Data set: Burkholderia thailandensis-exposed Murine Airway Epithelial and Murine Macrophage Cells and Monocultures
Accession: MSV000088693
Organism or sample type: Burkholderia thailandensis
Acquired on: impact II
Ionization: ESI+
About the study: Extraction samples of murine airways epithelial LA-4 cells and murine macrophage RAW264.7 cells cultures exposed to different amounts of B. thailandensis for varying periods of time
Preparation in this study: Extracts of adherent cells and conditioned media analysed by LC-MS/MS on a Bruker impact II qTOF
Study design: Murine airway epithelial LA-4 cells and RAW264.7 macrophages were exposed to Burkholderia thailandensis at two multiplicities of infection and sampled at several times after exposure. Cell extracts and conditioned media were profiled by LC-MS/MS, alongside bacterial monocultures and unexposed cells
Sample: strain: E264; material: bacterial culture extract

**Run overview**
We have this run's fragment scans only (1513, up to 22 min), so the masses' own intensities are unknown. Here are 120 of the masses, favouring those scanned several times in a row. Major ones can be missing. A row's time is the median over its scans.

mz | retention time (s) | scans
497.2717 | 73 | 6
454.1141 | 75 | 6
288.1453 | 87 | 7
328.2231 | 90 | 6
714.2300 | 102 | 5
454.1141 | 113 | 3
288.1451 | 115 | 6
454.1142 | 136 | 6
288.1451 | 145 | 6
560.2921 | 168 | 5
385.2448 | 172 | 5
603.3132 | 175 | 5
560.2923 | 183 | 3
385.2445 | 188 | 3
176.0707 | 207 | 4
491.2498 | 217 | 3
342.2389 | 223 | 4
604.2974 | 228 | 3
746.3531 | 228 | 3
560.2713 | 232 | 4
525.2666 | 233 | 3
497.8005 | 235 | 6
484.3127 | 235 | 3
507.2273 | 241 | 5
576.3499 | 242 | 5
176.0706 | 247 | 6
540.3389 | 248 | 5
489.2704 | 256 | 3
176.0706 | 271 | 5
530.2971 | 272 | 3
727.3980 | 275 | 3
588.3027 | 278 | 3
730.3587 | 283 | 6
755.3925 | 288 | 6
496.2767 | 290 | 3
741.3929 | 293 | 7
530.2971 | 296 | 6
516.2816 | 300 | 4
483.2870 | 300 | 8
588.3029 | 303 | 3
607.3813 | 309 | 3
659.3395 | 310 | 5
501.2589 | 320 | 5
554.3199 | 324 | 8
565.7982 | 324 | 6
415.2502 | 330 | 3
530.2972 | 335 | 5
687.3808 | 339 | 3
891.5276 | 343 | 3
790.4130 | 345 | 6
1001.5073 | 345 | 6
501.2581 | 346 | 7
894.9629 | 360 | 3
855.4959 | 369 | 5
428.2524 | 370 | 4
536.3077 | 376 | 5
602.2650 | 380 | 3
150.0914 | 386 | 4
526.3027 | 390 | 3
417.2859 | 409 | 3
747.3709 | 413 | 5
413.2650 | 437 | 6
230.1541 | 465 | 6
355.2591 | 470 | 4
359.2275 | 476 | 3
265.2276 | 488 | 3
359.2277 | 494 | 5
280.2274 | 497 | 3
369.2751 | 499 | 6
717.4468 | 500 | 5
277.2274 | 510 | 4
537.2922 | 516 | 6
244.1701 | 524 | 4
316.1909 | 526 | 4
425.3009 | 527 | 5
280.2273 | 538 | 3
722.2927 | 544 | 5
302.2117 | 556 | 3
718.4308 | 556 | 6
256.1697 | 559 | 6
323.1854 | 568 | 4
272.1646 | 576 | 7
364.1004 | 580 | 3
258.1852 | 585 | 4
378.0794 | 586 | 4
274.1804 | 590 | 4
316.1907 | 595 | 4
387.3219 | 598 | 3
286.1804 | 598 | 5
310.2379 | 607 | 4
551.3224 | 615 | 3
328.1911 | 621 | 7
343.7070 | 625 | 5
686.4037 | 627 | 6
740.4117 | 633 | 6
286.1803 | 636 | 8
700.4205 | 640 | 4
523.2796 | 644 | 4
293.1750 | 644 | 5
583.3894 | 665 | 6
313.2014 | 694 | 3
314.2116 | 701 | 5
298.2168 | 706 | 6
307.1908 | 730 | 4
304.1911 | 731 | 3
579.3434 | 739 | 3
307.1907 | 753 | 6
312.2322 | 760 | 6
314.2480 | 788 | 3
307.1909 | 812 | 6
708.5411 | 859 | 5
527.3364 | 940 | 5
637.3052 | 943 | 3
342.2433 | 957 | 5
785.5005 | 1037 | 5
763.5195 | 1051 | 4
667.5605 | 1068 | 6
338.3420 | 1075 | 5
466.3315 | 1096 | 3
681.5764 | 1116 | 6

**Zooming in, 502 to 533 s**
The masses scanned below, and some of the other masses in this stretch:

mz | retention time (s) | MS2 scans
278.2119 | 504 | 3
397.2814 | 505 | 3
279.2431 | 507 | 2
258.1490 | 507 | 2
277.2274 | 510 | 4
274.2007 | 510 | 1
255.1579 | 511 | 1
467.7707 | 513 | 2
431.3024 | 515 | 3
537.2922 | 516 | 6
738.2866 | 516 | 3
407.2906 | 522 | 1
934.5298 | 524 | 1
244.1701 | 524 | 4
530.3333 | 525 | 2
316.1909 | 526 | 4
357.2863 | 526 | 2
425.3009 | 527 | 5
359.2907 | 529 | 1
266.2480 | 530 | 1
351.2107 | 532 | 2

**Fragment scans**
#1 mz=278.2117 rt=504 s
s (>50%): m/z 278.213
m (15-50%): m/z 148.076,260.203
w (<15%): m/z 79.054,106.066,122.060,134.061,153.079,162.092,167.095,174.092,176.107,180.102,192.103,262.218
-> Ion formula C17H28NO2+; adduct and structure open.
Peaks:
- 278.213 C17H28NO2+ precursor
- 192.103 C11H14NO2+ (loss of C6H14)
- 180.102 C10H14NO2+ (loss of C7H14)
- 176.107 C11H14NO+ (loss of C6H14O)
- 167.095 C9H13NO2+•
- 162.092 C10H12NO+ (loss of C7H16O)
- 148.076 C9H10NO+ (loss of C8H18O)
- 134.061 C8H8NO+ (loss of C9H20O)
- 122.060 C7H8NO+ (loss of C10H20O)
- 106.066 C7H8N+ (loss of C10H20O2)

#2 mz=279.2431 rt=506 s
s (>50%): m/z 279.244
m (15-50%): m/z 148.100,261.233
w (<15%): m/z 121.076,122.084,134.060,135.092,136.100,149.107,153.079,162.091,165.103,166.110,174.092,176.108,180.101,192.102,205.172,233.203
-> C17H31N2O+ fits the precursor's mass; [M+H]+ of C17H30N2O. Structure not assigned.
Peaks:
- 279.244 C17H31N2O+ precursor
- 261.233 C17H29N2+ (loss of H2O)
- 166.110 C9H14N2O+•
- 165.103 C9H13N2O+ (loss of C8H18)
- 149.107 C9H13N2+ (loss of C8H18O)
- 148.100 C9H12N2+•
- 136.100 C8H12N2+•
- 135.092 C8H11N2+ (loss of C9H20O)
- 134.060 C8H8NO+
- 121.076 C7H9N2+ (loss of C10H22O)

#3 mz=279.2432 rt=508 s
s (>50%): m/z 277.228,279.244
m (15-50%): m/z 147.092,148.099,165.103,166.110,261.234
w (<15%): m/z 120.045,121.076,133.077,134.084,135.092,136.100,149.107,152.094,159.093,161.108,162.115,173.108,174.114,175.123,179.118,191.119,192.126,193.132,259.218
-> Precursor loses H2O to 261.234. Fragments with one fitting formula: 121.076 C7H9N2+.

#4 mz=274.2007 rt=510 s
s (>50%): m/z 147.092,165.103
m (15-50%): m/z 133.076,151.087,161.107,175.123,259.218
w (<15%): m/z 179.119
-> Not annotated.

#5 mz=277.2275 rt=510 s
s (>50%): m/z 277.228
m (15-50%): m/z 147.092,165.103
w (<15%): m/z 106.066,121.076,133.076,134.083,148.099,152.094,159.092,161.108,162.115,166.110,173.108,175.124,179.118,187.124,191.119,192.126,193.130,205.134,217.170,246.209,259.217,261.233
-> Ion formula C17H29N2O+; adduct and structure open.
Peaks:
- 277.228 C17H29N2O+ precursor
- 259.217 C17H27N2+ (loss of H2O)
- 192.126 C11H16N2O+•
- 191.119 C11H15N2O+ (loss of C6H14)
- 179.118 C10H15N2O+ (loss of C7H14)
- 175.124 C11H15N2+ (loss of C6H14O)
- 166.110 C9H14N2O+•
- 165.103 C9H13N2O+ (loss of C8H16)
- 162.115 C10H14N2+•
- 161.108 C10H13N2+ (loss of C7H16O)
- 152.094 C8H12N2O+•
- 148.099 C9H12N2+•
- 147.092 C9H11N2+ (loss of C8H18O)
- 134.083 C8H10N2+•
- 133.076 C8H9N2+ (loss of C9H20O)
- 121.076 C7H9N2+ (loss of C10H20O)

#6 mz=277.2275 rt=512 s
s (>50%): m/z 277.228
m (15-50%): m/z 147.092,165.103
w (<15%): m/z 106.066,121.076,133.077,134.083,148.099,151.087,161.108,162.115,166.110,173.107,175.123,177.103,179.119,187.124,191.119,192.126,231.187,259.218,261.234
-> Ion formula C17H29N2O+; adduct and structure open.
Peaks:
- 277.228 C17H29N2O+ precursor
- 192.126 C11H16N2O+•
- 191.119 C11H15N2O+ (loss of C6H14)
- 179.119 C10H15N2O+ (loss of C7H14)
- 175.123 C11H15N2+ (loss of C6H14O)
- 166.110 C9H14N2O+•
- 165.103 C9H13N2O+ (loss of C8H16)
- 162.115 C10H14N2+•
- 161.108 C10H13N2+ (loss of C7H16O)
- 151.087 C8H11N2O+ (loss of C9H18)
- 148.099 C9H12N2+•
- 147.092 C9H11N2+ (loss of C8H18O)
- 134.083 C8H10N2+•
- 133.077 C8H9N2+ (loss of C9H20O)
- 121.076 C7H9N2+ (loss of C10H20O)
- 106.066 C7H8N+ (loss of C10H21NO)

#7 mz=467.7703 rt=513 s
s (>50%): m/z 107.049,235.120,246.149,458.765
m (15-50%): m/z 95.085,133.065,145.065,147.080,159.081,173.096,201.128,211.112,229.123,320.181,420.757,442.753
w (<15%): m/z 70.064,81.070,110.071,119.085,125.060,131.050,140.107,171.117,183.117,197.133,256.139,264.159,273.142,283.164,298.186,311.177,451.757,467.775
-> Fragments with one fitting formula: 171.117 C13H15+, 140.107 C8H14NO+, 125.060 C7H9O2+, 119.085 C9H11+, 110.071 C5H8N3+, 107.049 C7H7O+, 95.085 C7H11+, 81.070 C6H9+.

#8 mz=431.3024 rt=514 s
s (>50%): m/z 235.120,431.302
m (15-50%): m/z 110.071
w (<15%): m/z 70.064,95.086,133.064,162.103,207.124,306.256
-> Fragments with one fitting formula: 110.071 C5H8N3+, 95.086 C7H11+. Possible markers: 110.071 (histidine immonium). Formula candidates: C24H39N4O3+ 0.09.

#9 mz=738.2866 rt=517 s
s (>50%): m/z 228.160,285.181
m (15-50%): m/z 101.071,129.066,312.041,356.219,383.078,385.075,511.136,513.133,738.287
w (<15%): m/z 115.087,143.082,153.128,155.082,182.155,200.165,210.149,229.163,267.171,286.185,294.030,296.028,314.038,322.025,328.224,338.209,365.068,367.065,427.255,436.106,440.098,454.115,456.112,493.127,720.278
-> Fragments with one fitting formula: 153.128 C10H17O+, 143.082 C6H11N2O2+, 129.066 C5H9N2O2+, 115.087 C5H11N2O+, 101.071 C4H9N2O+.

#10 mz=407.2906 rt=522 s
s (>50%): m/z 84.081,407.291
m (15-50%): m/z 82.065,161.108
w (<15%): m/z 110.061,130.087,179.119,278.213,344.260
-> Likely formula C23H38N2O4 ([M+H]+, ion C23H39N2O4+).
Peaks:
- 407.291 C23H39N2O4+ precursor
- 179.119 C10H15N2O+
- 161.108 C10H13N2+
- 130.087 C6H12NO2+
- 110.061 C6H8NO+
- 84.081 C5H10N+
- 82.065 C5H8N+

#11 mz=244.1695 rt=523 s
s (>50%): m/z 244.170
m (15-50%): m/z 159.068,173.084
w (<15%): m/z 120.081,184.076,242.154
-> Likely formula C16H21NO ([M+H]+, ion C16H22NO+). Likely class: Quinolines and derivatives.
Peaks:
- 244.170 C16H22NO+ precursor
- 173.084 C11H11NO+•
- 159.068 C10H9NO+•
- 120.081 C8H10N+ (loss of C8H12O)
Ranked candidates for C16H21NO [M+H]+:
- 0.15 HHQ, CCCCCCCc1cc(=O)c2ccccc2[nH]1
- 0.10 2-hexyl-3-methyl-1H-quinolin-4-one, CCCCCCc1[nH]c2ccccc2c(=O)c1C (in silico)
- 0.06 2-(5-methylhexyl)-1H-quinolin-4-one, CC(C)CCCCc1cc(=O)c2ccccc2[nH]1
- 0.69 other

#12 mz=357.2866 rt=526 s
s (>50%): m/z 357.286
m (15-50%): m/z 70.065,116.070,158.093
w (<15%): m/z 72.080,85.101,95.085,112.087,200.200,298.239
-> Tentatively Arg-C12:0, CCCCCCCCCCCC(=O)NC(CCCNC(=N)N)C(=O)O or a related isomer (C18H36N4O3, [M+H]+).
Peaks:
- 357.286 C18H37N4O3+ precursor
- 298.239 C17H32NO3+ (loss of CH5N3)
- 200.200 C12H26NO+ (loss of C6H11N3O2)
- 158.093 C6H12N3O2+ (loss of C12H25NO)
- 116.070 C5H10NO2+
- 112.087 C5H10N3+
- 95.085 C7H11+
- 85.101 C6H13+
- 72.080 C4H10N+
- 70.065 C4H8N+

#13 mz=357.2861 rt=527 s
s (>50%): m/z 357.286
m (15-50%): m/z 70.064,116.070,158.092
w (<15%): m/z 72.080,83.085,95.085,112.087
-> Tentatively Arg-C12:0, CCCCCCCCCCCC(=O)NC(CCCNC(=N)N)C(=O)O or a related isomer (C18H36N4O3, [M+H]+). Likely class: Carboxylic acids and derivatives.
Peaks:
- 357.286 C18H37N4O3+ precursor
- 158.092 C6H12N3O2+ (loss of C12H25NO)
- 116.070 C5H10NO2+
- 112.087 C5H10N3+
- 95.085 C7H11+
- 83.085 C6H11+
- 72.080 C4H10N+
- 70.064 C4H8N+

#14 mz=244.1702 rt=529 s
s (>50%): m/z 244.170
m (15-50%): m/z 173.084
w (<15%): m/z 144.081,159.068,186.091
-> Likely formula C16H21NO ([M+H]+, ion C16H22NO+).
Peaks:
- 244.170 C16H22NO+ precursor
- 186.091 C12H12NO+ (loss of C4H10)
- 173.084 C11H11NO+•
- 159.068 C10H9NO+•
- 144.081 C10H10N+ (loss of C6H12O)
Ranked candidates for C16H21NO [M+H]+:
- 0.17 2-hexyl-1-methylquinolin-4-one, CCCCCCc1cc(=O)c2ccccc2n1C
- 0.06 3-hexyl-2-methyl-1H-quinolin-4-one, CCCCCCc1c(C)[nH]c2ccccc2c1=O
- 0.06 2-hexyl-3-methyl-1H-quinolin-4-one, CCCCCCc1[nH]c2ccccc2c(=O)c1C (in silico)
- 0.71 other

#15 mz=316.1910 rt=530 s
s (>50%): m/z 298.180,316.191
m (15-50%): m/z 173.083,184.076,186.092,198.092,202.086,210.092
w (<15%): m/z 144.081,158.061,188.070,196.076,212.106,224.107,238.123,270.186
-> Likely formula C19H25NO3 ([M+H]+, ion C19H26NO3+).
Peaks:
- 316.191 C19H26NO3+ precursor
- 298.180 C19H24NO2+ (loss of H2O)
- 270.186 C18H24NO+ (loss of CH2O2)
- 238.123 C16H16NO+
- 212.106 C14H14NO+ (loss of C5H12O2)
- 202.086 C12H12NO2+ (loss of C7H14O)
- 198.092 C13H12NO+ (loss of C6H14O2)
- 188.070 C11H10NO2+ (loss of C8H16O)
- 186.092 C12H12NO+ (loss of C7H14O2)
- 184.076 C12H10NO+ (loss of C7H16O2)
- 173.083 C11H11NO+•
- 158.061 C10H8NO+ (loss of C9H18O2)
- 144.081 C10H10N+ (loss of C9H16O3)

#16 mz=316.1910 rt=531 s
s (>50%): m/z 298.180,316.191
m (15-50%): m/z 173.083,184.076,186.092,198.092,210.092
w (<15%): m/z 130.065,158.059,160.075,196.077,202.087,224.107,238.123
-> Likely formula C19H25NO3 ([M+H]+, ion C19H26NO3+).
Peaks:
- 316.191 C19H26NO3+ precursor
- 298.180 C19H24NO2+ (loss of H2O)
- 238.123 C16H16NO+
- 202.087 C12H12NO2+ (loss of C7H14O)
- 198.092 C13H12NO+ (loss of C6H14O2)
- 186.092 C12H12NO+ (loss of C7H14O2)
- 184.076 C12H10NO+ (loss of C7H16O2)
- 173.083 C11H11NO+•
- 158.059 C10H8NO+ (loss of C9H18O2)
- 130.065 C9H8N+ (loss of C10H18O3)

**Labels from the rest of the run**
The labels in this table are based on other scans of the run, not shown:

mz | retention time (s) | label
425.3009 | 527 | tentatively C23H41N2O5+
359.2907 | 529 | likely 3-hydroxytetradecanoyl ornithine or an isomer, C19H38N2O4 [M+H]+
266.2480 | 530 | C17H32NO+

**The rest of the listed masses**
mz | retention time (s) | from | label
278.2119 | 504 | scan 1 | C17H28NO2+
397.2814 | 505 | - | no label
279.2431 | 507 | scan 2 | probably C17H30N2O [M+H]+
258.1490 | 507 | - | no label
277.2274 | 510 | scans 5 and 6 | C17H29N2O+
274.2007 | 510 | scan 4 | no label
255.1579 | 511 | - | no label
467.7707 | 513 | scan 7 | no label
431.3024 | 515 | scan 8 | no label
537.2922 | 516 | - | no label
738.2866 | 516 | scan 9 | no label
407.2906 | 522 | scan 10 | probably C23H38N2O4 [M+H]+
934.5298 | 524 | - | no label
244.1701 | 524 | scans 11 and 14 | probably C16H21NO [M+H]+
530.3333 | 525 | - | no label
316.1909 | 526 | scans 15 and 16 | probably C19H25NO3 [M+H]+
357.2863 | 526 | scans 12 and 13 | tentatively Arg-C12:0 or an isomer, C18H36N4O3 [M+H]+
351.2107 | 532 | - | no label